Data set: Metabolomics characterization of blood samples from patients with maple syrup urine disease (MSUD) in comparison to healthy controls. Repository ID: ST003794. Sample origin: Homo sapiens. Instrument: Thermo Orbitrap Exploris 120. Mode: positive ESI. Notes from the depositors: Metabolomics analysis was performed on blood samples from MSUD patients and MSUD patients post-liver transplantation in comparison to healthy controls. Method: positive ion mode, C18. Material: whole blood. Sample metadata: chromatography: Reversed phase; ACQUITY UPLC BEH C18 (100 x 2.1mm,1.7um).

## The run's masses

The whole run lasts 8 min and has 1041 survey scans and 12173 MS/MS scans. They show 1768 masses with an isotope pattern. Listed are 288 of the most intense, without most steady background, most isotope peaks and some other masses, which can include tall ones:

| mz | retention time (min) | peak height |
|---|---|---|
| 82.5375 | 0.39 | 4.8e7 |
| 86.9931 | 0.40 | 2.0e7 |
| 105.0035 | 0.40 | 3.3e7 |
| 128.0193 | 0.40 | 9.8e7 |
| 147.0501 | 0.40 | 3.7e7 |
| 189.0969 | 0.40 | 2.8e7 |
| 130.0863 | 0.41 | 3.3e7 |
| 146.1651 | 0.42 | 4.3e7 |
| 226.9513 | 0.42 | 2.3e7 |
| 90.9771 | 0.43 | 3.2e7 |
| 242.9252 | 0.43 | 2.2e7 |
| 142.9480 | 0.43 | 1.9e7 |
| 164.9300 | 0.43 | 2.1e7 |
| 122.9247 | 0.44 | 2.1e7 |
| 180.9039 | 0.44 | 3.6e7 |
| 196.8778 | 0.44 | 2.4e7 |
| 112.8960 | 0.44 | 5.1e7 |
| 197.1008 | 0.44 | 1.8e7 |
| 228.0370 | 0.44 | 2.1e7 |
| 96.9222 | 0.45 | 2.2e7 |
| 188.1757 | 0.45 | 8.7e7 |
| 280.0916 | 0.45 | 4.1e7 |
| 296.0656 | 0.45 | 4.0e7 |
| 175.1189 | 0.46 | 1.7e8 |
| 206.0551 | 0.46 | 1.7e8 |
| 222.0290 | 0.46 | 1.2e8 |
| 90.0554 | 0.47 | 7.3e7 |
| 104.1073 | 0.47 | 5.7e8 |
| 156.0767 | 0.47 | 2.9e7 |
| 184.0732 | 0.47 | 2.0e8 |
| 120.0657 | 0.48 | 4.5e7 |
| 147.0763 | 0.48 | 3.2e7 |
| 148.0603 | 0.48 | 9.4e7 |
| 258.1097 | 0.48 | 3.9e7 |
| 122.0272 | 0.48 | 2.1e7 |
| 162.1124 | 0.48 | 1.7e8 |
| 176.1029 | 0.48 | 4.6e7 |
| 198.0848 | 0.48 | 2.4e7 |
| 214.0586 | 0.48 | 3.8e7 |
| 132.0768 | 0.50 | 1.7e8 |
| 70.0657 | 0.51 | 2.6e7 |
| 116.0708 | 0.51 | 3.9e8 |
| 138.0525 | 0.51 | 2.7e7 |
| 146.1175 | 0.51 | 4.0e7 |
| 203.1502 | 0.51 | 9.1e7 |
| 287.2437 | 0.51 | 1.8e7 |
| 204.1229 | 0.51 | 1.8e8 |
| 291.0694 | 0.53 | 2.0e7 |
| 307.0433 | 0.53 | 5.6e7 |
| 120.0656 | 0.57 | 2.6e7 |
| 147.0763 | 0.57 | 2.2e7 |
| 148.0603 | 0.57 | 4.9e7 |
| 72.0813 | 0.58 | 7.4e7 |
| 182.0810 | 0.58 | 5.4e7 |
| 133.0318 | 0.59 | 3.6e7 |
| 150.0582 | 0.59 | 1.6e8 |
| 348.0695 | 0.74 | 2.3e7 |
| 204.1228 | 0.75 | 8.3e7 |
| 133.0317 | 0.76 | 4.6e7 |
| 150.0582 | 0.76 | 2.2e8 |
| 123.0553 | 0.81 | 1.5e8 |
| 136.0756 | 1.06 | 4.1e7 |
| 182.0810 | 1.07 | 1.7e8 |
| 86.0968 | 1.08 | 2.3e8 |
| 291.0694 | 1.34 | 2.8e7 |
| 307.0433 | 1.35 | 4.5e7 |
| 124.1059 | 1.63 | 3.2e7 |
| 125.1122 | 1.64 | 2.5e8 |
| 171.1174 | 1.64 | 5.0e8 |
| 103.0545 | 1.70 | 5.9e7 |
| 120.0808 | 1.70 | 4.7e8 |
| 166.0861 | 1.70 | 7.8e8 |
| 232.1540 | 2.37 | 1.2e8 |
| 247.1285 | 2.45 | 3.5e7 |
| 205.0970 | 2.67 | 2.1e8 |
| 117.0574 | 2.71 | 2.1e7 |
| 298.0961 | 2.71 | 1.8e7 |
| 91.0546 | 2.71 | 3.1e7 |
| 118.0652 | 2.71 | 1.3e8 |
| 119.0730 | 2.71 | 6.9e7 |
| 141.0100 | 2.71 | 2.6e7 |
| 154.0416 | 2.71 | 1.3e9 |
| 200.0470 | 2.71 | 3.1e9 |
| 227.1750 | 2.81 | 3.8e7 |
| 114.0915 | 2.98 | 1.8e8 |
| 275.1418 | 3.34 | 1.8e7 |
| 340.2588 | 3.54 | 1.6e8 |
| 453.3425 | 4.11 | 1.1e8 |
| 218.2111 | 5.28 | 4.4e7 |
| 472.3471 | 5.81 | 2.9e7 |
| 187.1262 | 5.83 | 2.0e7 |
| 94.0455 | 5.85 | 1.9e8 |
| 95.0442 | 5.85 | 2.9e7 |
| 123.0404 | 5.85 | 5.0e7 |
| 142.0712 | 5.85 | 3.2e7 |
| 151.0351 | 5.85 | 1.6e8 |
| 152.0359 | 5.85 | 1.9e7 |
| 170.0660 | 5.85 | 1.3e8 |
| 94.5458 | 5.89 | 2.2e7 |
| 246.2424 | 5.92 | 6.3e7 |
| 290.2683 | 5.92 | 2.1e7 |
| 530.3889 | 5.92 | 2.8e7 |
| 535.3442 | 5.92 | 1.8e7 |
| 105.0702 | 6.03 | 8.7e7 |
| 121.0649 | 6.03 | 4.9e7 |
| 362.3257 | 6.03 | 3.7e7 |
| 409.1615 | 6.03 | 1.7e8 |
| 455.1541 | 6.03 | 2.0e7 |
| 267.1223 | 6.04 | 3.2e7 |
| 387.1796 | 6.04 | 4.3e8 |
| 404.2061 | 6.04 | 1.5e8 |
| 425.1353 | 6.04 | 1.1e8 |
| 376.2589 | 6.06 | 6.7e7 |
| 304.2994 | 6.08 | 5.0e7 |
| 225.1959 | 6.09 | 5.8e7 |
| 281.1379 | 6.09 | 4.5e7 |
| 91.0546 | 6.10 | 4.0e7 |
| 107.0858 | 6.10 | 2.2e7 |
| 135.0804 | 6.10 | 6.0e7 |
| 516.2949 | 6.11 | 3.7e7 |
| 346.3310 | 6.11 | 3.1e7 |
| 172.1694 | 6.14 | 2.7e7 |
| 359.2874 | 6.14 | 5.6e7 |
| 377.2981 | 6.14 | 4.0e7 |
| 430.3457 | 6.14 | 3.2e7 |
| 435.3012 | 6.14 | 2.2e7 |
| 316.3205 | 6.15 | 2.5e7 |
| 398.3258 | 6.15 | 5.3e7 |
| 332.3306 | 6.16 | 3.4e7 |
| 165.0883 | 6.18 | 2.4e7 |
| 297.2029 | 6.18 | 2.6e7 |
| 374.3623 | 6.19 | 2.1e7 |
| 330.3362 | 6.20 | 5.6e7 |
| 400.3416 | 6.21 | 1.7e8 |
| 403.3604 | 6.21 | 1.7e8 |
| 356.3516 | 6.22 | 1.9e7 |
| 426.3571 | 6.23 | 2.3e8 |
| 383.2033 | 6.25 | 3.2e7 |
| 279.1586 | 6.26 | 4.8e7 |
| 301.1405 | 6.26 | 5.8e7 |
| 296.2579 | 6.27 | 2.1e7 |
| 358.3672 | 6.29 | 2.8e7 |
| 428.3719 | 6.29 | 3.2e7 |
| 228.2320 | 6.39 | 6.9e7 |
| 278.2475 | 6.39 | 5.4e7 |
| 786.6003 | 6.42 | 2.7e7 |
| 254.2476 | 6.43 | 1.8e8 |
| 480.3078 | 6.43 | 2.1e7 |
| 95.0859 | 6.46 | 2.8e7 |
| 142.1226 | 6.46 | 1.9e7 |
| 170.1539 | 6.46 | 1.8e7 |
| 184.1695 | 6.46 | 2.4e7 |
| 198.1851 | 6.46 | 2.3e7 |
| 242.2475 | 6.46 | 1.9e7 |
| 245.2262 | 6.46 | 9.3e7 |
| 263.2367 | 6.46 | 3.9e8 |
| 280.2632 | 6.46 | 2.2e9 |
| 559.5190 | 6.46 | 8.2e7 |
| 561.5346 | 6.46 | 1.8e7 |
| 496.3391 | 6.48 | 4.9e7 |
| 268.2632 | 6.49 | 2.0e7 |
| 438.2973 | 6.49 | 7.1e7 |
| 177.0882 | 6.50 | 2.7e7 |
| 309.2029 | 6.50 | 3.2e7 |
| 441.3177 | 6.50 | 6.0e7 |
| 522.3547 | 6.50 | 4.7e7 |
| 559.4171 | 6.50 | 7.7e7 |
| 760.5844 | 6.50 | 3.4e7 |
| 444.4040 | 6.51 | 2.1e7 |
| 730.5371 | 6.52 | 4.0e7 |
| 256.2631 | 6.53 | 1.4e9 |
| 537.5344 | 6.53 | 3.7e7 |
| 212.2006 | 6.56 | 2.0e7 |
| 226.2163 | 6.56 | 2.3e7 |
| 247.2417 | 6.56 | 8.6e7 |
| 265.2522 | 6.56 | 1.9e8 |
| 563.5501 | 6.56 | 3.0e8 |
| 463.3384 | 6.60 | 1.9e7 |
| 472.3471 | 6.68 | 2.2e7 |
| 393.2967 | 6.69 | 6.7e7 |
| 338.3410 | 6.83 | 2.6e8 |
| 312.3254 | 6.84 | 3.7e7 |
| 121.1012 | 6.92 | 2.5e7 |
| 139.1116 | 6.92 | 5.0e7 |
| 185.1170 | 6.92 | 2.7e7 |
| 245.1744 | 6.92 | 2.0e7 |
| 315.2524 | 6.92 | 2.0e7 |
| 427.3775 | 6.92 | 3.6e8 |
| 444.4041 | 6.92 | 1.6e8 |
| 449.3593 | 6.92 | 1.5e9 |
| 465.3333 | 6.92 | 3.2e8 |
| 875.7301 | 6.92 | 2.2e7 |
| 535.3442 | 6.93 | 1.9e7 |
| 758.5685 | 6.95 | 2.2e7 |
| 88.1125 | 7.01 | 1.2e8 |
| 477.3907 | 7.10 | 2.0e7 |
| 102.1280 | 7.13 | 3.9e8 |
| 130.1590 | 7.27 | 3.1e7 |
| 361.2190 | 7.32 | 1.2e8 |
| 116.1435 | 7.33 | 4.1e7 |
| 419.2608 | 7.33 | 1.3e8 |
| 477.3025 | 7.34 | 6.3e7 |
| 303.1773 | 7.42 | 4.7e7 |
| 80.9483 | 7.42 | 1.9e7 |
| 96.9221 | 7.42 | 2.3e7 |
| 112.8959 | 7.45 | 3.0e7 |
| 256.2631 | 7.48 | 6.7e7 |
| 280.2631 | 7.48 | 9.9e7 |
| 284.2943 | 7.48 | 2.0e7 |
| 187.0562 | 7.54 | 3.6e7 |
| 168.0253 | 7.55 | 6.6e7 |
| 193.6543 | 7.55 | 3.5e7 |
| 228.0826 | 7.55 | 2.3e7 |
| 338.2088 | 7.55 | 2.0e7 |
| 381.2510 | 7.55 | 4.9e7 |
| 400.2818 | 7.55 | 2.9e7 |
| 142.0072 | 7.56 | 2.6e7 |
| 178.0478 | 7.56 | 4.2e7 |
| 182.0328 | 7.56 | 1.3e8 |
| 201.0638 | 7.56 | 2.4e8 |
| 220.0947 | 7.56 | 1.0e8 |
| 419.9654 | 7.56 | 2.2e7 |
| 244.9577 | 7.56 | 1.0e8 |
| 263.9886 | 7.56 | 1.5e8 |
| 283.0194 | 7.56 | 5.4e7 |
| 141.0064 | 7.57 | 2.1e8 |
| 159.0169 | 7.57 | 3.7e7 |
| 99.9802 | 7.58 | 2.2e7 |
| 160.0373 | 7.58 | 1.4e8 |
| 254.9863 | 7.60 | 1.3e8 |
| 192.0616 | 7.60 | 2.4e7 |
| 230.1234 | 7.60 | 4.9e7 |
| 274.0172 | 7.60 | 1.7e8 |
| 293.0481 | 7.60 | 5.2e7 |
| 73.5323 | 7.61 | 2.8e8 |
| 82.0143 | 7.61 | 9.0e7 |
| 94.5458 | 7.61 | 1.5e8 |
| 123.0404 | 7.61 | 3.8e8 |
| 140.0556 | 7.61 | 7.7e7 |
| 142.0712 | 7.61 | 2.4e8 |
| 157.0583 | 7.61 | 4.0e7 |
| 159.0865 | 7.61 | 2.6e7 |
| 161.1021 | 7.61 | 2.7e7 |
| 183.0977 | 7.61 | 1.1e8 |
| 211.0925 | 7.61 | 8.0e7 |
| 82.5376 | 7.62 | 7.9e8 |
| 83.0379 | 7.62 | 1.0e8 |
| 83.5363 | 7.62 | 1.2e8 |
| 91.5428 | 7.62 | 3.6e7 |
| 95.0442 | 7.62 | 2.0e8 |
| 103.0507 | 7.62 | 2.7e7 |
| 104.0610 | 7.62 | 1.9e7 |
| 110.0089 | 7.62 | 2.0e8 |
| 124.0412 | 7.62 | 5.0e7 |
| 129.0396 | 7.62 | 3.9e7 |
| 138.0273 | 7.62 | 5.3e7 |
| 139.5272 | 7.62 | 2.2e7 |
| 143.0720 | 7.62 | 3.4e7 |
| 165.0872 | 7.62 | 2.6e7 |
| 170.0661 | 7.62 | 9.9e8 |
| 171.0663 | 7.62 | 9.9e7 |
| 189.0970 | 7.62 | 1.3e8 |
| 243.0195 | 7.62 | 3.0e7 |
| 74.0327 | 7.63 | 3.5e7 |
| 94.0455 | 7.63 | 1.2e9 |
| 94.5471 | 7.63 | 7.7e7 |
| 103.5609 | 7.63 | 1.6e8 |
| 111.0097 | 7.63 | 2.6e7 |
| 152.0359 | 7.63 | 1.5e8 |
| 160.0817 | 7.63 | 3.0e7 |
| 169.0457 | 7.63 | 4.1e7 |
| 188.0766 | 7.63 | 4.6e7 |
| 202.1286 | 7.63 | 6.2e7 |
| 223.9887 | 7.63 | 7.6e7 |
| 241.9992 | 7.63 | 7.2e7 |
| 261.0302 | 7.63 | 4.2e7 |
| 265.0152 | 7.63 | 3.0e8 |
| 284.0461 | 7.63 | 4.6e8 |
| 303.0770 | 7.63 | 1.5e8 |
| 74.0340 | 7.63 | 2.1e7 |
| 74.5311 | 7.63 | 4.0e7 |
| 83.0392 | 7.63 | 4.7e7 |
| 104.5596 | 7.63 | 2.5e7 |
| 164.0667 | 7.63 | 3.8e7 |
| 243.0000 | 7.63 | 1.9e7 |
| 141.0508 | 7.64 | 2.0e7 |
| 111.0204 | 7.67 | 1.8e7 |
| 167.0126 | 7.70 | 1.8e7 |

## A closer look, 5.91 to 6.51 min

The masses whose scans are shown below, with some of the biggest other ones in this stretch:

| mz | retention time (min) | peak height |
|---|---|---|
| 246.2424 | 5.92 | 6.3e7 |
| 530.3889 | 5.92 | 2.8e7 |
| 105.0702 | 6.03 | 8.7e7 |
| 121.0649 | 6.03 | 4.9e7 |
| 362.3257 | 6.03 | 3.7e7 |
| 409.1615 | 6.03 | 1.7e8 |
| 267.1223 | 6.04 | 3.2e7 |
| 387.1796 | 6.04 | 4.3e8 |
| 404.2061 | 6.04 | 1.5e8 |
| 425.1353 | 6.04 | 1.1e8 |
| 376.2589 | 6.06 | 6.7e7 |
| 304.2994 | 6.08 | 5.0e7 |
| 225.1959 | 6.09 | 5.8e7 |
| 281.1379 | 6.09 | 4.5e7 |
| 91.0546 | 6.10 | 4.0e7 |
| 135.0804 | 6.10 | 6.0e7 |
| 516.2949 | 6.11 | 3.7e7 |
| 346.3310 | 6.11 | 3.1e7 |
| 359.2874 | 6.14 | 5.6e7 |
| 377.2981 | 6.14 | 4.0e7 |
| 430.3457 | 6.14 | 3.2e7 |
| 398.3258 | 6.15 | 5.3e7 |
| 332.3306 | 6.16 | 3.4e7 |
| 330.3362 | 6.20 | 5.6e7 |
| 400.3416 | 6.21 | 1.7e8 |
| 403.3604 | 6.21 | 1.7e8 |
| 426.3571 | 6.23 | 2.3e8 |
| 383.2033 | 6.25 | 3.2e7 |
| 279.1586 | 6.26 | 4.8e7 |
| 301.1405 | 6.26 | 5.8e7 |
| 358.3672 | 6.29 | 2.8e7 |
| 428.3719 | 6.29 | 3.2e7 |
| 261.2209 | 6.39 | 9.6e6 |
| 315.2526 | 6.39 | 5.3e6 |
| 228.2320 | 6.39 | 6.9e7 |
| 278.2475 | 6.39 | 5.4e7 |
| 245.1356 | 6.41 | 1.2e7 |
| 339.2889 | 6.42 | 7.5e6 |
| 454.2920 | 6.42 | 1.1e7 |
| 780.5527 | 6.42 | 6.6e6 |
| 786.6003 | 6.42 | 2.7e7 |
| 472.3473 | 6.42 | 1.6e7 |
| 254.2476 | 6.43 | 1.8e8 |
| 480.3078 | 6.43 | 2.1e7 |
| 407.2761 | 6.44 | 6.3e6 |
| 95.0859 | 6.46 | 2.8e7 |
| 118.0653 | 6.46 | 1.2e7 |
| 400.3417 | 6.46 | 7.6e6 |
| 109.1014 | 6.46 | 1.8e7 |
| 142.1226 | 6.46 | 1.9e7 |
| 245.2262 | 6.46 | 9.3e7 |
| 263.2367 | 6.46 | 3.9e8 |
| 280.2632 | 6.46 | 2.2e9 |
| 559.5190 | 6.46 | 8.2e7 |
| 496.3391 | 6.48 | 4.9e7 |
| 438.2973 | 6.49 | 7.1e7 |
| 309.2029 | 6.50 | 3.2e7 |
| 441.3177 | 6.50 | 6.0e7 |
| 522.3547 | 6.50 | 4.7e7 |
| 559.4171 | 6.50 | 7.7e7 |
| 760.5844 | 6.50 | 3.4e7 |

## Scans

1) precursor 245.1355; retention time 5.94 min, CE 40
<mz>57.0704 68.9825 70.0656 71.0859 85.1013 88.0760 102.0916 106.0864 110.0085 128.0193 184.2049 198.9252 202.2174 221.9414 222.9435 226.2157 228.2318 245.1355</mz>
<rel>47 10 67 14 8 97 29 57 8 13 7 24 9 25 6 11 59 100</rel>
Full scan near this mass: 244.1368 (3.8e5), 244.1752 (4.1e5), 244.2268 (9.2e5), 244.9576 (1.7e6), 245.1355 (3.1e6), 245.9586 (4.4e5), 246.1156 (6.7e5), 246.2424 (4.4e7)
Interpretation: Low-mass fragments fit 106.0864 C4H12NO2+, 85.1013 C6H13+, 71.0859 C5H11+, 57.0704 C4H9+.

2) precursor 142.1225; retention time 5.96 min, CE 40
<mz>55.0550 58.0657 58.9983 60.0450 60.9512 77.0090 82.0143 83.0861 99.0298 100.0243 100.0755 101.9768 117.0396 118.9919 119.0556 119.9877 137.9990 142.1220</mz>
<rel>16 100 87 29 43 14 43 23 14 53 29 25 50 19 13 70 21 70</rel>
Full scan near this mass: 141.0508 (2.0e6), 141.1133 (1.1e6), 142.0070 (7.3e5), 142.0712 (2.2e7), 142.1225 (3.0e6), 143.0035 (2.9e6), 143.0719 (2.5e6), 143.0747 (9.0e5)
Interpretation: Ion formula C8H16NO+; adduct and structure open. A better scan would help confirm this. Much of the strong signal is not assigned to this ion. The spectrum may be mixed.

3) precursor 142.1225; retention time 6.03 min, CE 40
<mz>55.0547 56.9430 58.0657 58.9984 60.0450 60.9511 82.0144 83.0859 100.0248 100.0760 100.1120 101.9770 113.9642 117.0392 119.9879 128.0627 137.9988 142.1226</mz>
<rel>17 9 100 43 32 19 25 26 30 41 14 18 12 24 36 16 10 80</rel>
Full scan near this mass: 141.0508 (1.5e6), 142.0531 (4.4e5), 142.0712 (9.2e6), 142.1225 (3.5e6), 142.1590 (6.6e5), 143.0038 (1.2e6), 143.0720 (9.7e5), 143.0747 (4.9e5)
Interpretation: Ion formula C8H16NO+; adduct and structure open. A better scan would help confirm this. The spectrum may be mixed.
Ranked candidates for C8H15NO [M+H]+:
4,4,6-trimethyl-2-methylidene-1,3-oxazinane, C=C1NC(C)(C)CC(C)O1, p=15%
N-hex-5-en-3-ylacetamide, C=CCC(CC)NC(C)=O, p=4%
N-(2-methylpent-4-en-2-yl)acetamide, C=CCC(C)(C)NC(C)=O, p=3%
not listed, p=78%
Annotated peaks:
142.1226 = C8H16NO+ precursor
100.1120 = C6H14N+ (loss of C2H2O)
100.0760 = C5H10NO+ (loss of C3H6)
83.0859 = C6H11+ (loss of C2H5NO)
60.0450 = C2H6NO+ (loss of C6H10)
58.0657 = C3H8N+ (loss of C5H8O)
55.0547 = C4H7+ (loss of C4H9NO)

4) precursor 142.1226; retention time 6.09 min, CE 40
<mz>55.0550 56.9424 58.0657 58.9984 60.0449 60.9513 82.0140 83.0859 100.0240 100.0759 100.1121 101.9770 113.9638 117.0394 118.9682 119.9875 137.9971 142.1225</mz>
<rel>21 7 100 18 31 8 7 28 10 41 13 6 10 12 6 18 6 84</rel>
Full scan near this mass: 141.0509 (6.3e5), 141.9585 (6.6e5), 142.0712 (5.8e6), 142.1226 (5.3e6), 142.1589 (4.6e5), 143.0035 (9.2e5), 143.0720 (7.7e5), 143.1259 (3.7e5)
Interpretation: Tentative composition C8H16NO+. The call may need more than this one scan. The spectrum may be mixed.
Ranked candidates for C8H15NO [M+H]+:
4,4,6-trimethyl-2-methylidene-1,3-oxazinane, C=C1NC(C)(C)CC(C)O1, p=12%
N-hex-5-en-3-ylacetamide, C=CCC(CC)NC(C)=O, p=3%
not listed, p=85%
Annotated peaks:
142.1225 = C8H16NO+ precursor
100.1121 = C6H14N+ (loss of C2H2O)
100.0759 = C5H10NO+ (loss of C3H6)
83.0859 = C6H11+ (loss of C2H5NO)
60.0449 = C2H6NO+ (loss of C6H10)
58.0657 = C3H8N+ (loss of C5H8O)
55.0550 = C4H7+ (loss of C4H9NO)

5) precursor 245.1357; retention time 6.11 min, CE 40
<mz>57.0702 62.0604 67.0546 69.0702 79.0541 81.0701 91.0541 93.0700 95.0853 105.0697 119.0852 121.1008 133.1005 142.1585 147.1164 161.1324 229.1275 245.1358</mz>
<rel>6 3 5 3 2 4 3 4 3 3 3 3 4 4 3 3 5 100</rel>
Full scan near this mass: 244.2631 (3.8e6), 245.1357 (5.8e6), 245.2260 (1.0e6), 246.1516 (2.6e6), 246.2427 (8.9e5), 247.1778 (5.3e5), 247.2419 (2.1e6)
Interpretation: Low-mass fragments fit 161.1324 C12H17+, 121.1008 C9H13+, 119.0852 C9H11+, 105.0697 C8H9+, 95.0853 C7H11+, 93.0700 C7H9+, 91.0541 C7H7+, 81.0701 C6H9+, 79.0541 C6H7+, 69.0702 C5H9+, 67.0546 C5H7+, 62.0604 C2H8NO+, 57.0702 C4H9+.

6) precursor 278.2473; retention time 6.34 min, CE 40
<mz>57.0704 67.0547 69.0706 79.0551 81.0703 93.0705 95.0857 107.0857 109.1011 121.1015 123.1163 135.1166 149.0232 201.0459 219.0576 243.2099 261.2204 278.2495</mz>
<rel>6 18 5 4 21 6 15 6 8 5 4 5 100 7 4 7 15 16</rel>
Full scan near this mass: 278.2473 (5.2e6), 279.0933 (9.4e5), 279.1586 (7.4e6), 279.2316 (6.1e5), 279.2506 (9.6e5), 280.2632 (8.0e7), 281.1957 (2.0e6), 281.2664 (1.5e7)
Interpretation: Tentative composition C18H32NO+. May be an in-source fragment. Much of the strong signal is not assigned to this ion.

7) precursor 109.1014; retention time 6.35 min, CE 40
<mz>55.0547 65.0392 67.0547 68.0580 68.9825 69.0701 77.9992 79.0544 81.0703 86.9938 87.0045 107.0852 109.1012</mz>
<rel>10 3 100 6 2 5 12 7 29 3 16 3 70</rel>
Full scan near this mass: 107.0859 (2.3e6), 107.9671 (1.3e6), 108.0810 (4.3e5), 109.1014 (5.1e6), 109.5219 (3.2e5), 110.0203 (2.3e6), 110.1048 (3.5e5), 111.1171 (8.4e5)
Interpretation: Ion formula C8H13+; adduct and structure open.
Annotated peaks:
109.1012 = C8H13+ precursor
81.0703 = C6H9+ (loss of C2H4)
79.0544 = C6H7+ (loss of C2H6)
69.0701 = C5H9+ (loss of C3H4)
67.0547 = C5H7+ (loss of C3H6)
55.0547 = C4H7+ (loss of C4H6)

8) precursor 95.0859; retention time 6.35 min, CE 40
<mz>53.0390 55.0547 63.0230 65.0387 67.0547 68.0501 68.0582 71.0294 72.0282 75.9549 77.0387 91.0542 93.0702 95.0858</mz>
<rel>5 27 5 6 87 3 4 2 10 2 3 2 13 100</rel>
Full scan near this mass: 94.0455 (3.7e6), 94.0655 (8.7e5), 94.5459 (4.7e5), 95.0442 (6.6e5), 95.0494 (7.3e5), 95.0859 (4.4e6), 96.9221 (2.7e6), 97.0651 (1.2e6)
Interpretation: Ion formula C7H11+; adduct and structure open.
Ranked candidates for C7H12O [M+H-H2O]+:
2E,4Z-Heptadien-1-ol, CCC=CC=CCO, p=13%
not listed, p=87%
Annotated peaks:
95.0858 = C7H11+ precursor
67.0547 = C5H7+ (loss of C2H4)
65.0387 = C5H5+ (loss of C2H6)
55.0547 = C4H7+ (loss of C3H4)
53.0390 = C4H5+ (loss of C3H6)

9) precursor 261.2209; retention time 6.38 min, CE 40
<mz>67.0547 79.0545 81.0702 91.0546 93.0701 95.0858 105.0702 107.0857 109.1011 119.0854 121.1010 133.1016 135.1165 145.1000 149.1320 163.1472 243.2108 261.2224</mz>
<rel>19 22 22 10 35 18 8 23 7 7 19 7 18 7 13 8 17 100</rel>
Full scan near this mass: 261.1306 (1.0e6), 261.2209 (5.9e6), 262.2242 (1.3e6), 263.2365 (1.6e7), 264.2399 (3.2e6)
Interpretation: Ion formula C18H29O+; adduct and structure open.
Annotated peaks:
261.2224 = C18H29O+ precursor
243.2108 = C18H27+ (loss of H2O)
149.1320 = C11H17+
135.1165 = C10H15+
133.1016 = C10H13+
121.1010 = C9H13+
119.0854 = C9H11+
109.1011 = C8H13+
107.0857 = C8H11+
105.0702 = C8H9+
95.0858 = C7H11+
93.0701 = C7H9+
91.0546 = C7H7+
81.0702 = C6H9+
79.0545 = C6H7+
67.0547 = C5H7+

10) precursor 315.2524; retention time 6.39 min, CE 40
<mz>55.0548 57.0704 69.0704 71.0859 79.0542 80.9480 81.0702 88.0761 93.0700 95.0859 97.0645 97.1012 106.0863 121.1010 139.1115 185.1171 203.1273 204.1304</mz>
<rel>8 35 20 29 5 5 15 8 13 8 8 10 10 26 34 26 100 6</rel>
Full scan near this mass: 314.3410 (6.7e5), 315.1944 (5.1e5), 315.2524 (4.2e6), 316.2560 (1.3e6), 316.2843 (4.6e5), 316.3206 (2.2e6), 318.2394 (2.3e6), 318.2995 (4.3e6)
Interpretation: Likely formula C18H34O4 ([M+H]+, ion C18H35O4+).
Ranked candidates for C18H34O4 [M+H]+:
10-(2-ethylhexoxy)-10-oxodecanoic acid, CCCCC(CC)COC(=O)CCCCCCCCC(=O)O, p=13%
Dibutyl sebacate, CCCCOC(=O)CCCCCCCCC(=O)OCCCC, p=10%
10-octoxy-10-oxodecanoic acid, CCCCCCCCOC(=O)CCCCCCCCC(=O)O, p=5%
not listed, p=72%
Annotated peaks:
203.1273 = C10H19O4+
185.1171 = C10H17O3+
139.1115 = C9H15O+
121.1010 = C9H13+
97.1012 = C7H13+
97.0645 = C6H9O+
95.0859 = C7H11+
93.0700 = C7H9+
81.0702 = C6H9+
79.0542 = C6H7+
71.0859 = C5H11+
69.0704 = C5H9+
57.0704 = C4H9+
55.0548 = C4H7+

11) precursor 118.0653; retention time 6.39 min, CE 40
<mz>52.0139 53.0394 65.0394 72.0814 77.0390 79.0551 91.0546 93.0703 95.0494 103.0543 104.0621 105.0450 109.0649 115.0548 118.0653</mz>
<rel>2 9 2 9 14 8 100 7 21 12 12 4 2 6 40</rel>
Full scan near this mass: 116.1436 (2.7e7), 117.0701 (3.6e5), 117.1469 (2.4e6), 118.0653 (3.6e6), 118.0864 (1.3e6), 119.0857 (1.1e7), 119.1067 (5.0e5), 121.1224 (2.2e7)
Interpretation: Ion formula C8H8N+; adduct and structure open. May be an in-source fragment.
Annotated peaks:
118.0653 = C8H8N+ precursor
91.0546 = C7H7+ (loss of HCN)
79.0551 = C6H7+ (loss of C2HN)
77.0390 = C6H5+ (loss of C2H3N)
53.0394 = C4H5+ (loss of C4H3N)

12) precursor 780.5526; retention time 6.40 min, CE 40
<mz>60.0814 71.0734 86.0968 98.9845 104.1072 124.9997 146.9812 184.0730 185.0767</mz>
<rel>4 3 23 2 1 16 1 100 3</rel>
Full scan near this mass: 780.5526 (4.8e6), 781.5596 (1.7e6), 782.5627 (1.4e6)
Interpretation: phosphatidylcholine; PC 36:5; C44H78NO8P; [M+H]+. Sum composition; the individual chains are not resolved.
Annotated peaks:
184.0730 = C5H15NO4P+
124.9997 = C2H6O4P+
86.0968 = C5H12N+
60.0814 = C3H10N+

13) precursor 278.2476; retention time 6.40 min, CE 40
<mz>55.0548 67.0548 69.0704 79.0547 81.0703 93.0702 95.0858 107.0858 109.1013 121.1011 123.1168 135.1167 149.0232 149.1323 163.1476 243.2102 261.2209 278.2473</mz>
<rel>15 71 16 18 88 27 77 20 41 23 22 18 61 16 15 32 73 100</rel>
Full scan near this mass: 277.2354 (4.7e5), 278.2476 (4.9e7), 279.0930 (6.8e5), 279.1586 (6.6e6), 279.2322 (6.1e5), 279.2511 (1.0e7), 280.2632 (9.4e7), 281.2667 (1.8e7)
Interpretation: Ion formula C18H32NO+; adduct and structure open.
Annotated peaks:
278.2473 = C18H32NO+ precursor
261.2209 = C18H29O+ (loss of NH3)
243.2102 = C18H27+ (loss of H2O + NH3)
163.1476 = C12H19+
149.1323 = C11H17+
135.1167 = C10H15+
123.1168 = C9H15+
121.1011 = C9H13+
109.1013 = C8H13+
107.0858 = C8H11+
95.0858 = C7H11+
93.0702 = C7H9+
81.0703 = C6H9+
79.0547 = C6H7+
69.0704 = C5H9+
67.0548 = C5H7+
55.0548 = C4H7+

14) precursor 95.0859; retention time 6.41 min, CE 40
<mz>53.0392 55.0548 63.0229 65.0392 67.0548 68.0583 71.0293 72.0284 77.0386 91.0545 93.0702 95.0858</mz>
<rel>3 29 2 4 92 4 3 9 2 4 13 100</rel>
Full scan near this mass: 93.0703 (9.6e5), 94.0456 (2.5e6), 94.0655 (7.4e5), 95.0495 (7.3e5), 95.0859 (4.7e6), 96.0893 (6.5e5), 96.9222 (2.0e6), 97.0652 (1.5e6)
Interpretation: Ion formula C7H11+; adduct and structure open.
Ranked candidates for C7H12O [M+H-H2O]+:
2E,4Z-Heptadien-1-ol, CCC=CC=CCO, p=13%
not listed, p=87%
Annotated peaks:
95.0858 = C7H11+ precursor
67.0548 = C5H7+ (loss of C2H4)
65.0392 = C5H5+ (loss of C2H6)
55.0548 = C4H7+ (loss of C3H4)

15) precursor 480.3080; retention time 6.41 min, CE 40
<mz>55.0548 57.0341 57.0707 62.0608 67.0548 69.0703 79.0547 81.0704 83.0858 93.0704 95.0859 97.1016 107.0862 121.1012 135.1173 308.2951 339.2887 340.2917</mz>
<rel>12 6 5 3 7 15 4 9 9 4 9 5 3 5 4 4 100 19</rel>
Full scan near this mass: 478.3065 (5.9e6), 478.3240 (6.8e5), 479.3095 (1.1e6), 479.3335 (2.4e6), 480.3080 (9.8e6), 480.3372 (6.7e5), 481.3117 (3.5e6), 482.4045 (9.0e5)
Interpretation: Level 3: LPE 18:1 | C23H46NO7P | [M+H]+.
Annotated peaks:
339.2887 = C21H39O3+
121.1012 = C9H13+
97.1016 = C7H13+
95.0859 = C7H11+
83.0858 = C6H11+
81.0704 = C6H9+
69.0703 = C5H9+
67.0548 = C5H7+
57.0707 = C4H9+
57.0341 = C3H5O+
55.0548 = C4H7+

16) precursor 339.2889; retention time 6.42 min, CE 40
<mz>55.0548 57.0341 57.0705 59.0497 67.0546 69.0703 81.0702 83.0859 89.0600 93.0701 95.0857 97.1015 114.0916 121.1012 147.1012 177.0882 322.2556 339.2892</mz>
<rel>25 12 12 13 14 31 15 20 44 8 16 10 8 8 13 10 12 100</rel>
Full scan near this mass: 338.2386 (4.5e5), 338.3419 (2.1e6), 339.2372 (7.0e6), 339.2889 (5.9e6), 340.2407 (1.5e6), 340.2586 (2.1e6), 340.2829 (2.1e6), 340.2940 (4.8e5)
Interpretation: Appears at about the same time as scan 15, whose fragments include this mass, so it may be a piece formed before the scan. Going by this scan only: Ion formula C21H39O3+; adduct and structure open. May be an in-source fragment.
Annotated peaks:
339.2892 = C21H39O3+ precursor
147.1012 = C7H15O3+
121.1012 = C9H13+
97.1015 = C7H13+
95.0857 = C7H11+
93.0701 = C7H9+
83.0859 = C6H11+
81.0702 = C6H9+
69.0703 = C5H9+
67.0546 = C5H7+
59.0497 = C3H7O+
57.0705 = C4H9+
57.0341 = C3H5O+
55.0548 = C4H7+

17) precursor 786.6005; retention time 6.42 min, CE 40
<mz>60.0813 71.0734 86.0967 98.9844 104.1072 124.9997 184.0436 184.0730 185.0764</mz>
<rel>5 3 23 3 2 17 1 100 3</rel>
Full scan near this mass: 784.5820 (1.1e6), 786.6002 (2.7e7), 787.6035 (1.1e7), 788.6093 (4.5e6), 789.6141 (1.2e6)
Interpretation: Fragments are those of a phosphatidylcholine. Mass fits PC 36:2, C44H84NO8P, as [M+H]+.
Annotated peaks:
184.0730 = C5H15NO4P+
124.9997 = C2H6O4P+
86.0967 = C5H12N+
60.0813 = C3H10N+

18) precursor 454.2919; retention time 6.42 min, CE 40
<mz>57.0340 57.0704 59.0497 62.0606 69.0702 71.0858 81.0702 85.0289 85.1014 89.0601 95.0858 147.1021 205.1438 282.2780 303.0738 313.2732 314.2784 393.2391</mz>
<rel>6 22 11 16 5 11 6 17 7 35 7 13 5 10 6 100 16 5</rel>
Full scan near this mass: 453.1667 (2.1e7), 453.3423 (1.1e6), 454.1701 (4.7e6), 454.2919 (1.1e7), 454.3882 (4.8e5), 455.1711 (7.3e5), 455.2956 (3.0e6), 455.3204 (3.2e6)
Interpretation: LPE 16:0, C21H44NO7P, [M+H]+; lysophosphatidylethanolamine by its class-specific fragments.
Annotated peaks:
313.2732 = C19H37O3+
205.1438 = C10H21O4+
147.1021 = C7H15O3+
95.0858 = C7H11+
89.0601 = C4H9O2+
85.1014 = C6H13+
85.0289 = C4H5O2+
81.0702 = C6H9+
71.0858 = C5H11+
69.0702 = C5H9+
62.0606 = C2H8NO+
59.0497 = C3H7O+
57.0704 = C4H9+
57.0340 = C3H5O+

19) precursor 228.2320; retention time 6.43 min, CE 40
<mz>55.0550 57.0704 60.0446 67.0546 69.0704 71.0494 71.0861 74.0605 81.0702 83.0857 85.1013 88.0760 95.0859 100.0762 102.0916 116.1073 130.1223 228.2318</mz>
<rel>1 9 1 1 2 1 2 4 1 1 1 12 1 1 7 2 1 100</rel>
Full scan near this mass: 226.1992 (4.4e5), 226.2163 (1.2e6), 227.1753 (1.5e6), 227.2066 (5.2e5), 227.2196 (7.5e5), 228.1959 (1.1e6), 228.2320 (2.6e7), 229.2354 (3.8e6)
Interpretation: Tetradecanamide, CCCCCCCCCCCCCC(N)=O or a close isomer (C14H29NO, [M+H]+).
Annotated peaks:
228.2318 = C14H30NO+ precursor
130.1223 = C7H16NO+ (loss of C7H14)
116.1073 = C6H14NO+
102.0916 = C5H12NO+
100.0762 = C5H10NO+
95.0859 = C7H11+
88.0760 = C4H10NO+
85.1013 = C6H13+
83.0857 = C6H11+
81.0702 = C6H9+
74.0605 = C3H8NO+
71.0861 = C5H11+
71.0494 = C4H7O+
69.0704 = C5H9+
67.0546 = C5H7+
60.0446 = C2H6NO+
57.0704 = C4H9+
55.0550 = C4H7+

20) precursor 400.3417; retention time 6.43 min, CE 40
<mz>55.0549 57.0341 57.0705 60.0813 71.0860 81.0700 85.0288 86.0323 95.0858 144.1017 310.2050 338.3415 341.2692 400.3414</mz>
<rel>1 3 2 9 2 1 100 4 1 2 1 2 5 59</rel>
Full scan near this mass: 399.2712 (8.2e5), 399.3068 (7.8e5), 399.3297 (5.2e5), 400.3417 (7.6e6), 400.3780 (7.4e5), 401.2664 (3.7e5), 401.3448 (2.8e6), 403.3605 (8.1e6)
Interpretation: Ion formula C23H46NO4+; adduct and structure open.
Annotated peaks:
400.3414 = C23H46NO4+ precursor
341.2692 = C20H37O4+ (loss of C3H9N)
85.0288 = C4H5O2+
60.0813 = C3H10N+

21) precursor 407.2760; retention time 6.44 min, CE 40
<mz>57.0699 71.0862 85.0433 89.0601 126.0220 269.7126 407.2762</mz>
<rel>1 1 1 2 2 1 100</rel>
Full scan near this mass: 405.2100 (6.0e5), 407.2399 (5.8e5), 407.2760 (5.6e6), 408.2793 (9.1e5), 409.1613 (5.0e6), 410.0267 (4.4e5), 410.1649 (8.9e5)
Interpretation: Ion formula C22H40NaO5+; adduct and structure open. This ion alone may not settle the call.
Annotated peaks:
407.2762 = C22H40NaO5+ precursor
71.0862 = C5H11+
57.0699 = C4H9+

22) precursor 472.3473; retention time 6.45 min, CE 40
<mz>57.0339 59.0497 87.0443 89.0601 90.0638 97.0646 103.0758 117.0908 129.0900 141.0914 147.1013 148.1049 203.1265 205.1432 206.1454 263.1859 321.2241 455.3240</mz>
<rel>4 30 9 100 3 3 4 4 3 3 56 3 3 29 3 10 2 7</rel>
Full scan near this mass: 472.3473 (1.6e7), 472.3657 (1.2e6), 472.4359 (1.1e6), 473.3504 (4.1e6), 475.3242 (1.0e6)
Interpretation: Likely formula C22H46O9 ([M+NH4]+, ion C22H50NO9+).
Annotated peaks:
205.1432 = C10H21O4+
147.1013 = C7H15O3+
103.0758 = C5H11O2+
89.0601 = C4H9O2+
87.0443 = C4H7O2+
59.0497 = C3H7O+
57.0339 = C3H5O+

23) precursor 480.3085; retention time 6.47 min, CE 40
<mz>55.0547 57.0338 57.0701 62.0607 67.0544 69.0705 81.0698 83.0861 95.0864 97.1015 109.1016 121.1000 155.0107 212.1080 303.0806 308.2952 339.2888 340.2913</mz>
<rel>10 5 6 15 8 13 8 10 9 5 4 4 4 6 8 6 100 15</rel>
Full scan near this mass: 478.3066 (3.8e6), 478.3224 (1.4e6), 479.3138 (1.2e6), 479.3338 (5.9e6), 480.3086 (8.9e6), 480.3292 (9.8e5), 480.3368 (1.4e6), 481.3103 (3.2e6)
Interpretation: [M+H]+ of LPE 18:1, C23H46NO7P (rule-based lipid annotation). The chain is known only by its carbons and double bonds.
Annotated peaks:
339.2888 = C21H39O3+
308.2952 = C20H38NO+
212.1080 = C14H14NO+
155.0107 = C3H8O5P+
109.1016 = C8H13+
97.1015 = C7H13+
95.0864 = C7H11+
83.0861 = C6H11+
81.0698 = C6H9+
69.0705 = C5H9+
67.0544 = C5H7+
62.0607 = C2H8NO+
57.0701 = C4H9+
57.0338 = C3H5O+
55.0547 = C4H7+

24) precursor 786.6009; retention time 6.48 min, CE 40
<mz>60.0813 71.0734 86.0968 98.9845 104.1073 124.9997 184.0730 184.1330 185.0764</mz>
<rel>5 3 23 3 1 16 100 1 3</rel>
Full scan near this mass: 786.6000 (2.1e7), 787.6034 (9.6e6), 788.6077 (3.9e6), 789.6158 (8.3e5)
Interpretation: [M+H]+ of PC 36:2, C44H84NO8P (rule-based lipid annotation). Only the total of carbons and double bonds is known.
Annotated peaks:
184.0730 = C5H15NO4P+
124.9997 = C2H6O4P+
86.0968 = C5H12N+
60.0813 = C3H10N+

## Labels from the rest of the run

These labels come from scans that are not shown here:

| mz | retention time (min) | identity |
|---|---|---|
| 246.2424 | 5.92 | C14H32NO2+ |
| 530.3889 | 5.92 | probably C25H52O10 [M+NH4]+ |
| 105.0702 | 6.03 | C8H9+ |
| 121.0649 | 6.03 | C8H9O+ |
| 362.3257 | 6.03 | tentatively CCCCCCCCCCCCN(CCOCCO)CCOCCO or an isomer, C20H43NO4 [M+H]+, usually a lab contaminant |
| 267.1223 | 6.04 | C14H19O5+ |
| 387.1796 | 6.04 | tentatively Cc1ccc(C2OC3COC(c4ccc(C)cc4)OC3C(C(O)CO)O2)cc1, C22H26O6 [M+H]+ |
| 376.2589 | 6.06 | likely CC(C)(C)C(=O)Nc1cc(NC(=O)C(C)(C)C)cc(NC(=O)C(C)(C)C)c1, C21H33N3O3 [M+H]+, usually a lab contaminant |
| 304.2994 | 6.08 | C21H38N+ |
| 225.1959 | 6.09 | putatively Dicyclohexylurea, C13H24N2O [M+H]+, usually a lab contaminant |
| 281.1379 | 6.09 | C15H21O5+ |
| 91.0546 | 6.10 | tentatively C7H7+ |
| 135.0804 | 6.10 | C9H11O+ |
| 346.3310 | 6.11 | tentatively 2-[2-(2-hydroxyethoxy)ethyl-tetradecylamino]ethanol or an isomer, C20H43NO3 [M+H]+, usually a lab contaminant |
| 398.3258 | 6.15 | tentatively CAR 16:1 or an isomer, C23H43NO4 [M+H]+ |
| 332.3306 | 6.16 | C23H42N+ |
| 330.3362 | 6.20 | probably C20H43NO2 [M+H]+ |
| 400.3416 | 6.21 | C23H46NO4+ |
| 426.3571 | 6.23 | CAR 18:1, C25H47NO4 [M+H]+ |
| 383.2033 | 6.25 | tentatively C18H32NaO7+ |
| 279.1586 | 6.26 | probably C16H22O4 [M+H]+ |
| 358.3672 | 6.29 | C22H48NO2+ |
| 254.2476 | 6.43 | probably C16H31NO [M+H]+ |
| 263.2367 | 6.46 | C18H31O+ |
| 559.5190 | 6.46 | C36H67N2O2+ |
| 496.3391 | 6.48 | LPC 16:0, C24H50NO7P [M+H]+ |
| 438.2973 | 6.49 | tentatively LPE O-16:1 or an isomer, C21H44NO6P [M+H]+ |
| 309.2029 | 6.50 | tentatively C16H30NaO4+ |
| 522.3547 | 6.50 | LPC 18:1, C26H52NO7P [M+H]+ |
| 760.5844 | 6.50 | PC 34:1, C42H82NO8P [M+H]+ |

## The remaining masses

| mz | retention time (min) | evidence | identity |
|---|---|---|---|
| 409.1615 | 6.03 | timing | probably [M+Na]+ of the molecule that gives 387.1796 (C22H26O6) |
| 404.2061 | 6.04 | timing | probably [M+NH4]+ of the molecule that gives 387.1796 (C22H26O6) |
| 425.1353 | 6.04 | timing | probably [M+K]+ of the molecule that gives 387.1796 (C22H26O6) |
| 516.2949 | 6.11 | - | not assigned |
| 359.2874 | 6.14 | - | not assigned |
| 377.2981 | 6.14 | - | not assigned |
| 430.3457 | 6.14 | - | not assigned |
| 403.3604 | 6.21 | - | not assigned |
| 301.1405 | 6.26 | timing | probably [M+Na]+ of the molecule that gives 279.1586 (C16H22O4) |
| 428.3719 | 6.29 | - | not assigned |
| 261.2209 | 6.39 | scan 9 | C18H29O+ |
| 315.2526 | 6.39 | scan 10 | probably C18H34O4 [M+H]+ |
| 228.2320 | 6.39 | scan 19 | Tetradecanamide or an isomer, C14H29NO [M+H]+, usually a lab contaminant |
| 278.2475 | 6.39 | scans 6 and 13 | tentatively C18H32NO+ (the spectrum may be mixed) |
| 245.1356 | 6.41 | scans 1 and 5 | not assigned |
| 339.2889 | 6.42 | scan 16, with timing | C21H39O3+, probably an in-source fragment of the molecule that gives 480.3078 (LPE 18:1) |
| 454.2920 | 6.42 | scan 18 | LPE 16:0, C21H44NO7P [M+H]+ |
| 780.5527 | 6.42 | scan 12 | PC 36:5, C44H78NO8P [M+H]+ |
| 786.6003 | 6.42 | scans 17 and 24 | PC 36:2, C44H84NO8P [M+H]+ |
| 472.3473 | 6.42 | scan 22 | probably C22H46O9 [M+NH4]+ |
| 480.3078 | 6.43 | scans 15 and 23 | LPE 18:1, C23H46NO7P [M+H]+ |
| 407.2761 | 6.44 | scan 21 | probably C22H40NaO5+ |
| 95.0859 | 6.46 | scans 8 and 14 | C7H11+ |
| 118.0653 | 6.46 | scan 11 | C8H8N+ |
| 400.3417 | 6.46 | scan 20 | C23H46NO4+ |
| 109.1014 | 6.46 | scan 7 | C8H13+ |
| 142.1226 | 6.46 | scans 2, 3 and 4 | probably C8H16NO+ (the spectrum may be mixed) |
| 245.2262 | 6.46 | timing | probably [M+H-H2O]+ of the molecule that gives 263.2367 (C18H30O) |
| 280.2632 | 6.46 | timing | probably [M+NH4]+ of the molecule that gives 263.2367 (C18H30O) |
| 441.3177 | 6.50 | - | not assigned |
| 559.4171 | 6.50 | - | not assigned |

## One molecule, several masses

- At 6.04 min, 4 masses probably come from one molecule, tentatively Cc1ccc(C2OC3COC(c4ccc(C)cc4)OC3C(C(O)CO)O2)cc1 (C22H26O6): 387.1796 [M+H]+, 409.1615 [M+Na]+, 404.2061 [M+NH4]+ and 425.1353 [M+K]+.
- At 6.26 min, 2 masses probably come from one molecule, C16H22O4: 279.1586 [M+H]+ and 301.1405 [M+Na]+.
- At 6.43 min, 2 masses probably come from one molecule, LPE 18:1 (C23H46NO7P): 480.3078 [M+H]+ and 339.2889 fragment.
- At 6.46 min, 3 masses probably come from one molecule, C18H30O: 263.2367 [M+H]+, 280.2632 [M+NH4]+ and 245.2262 [M+H-H2O]+.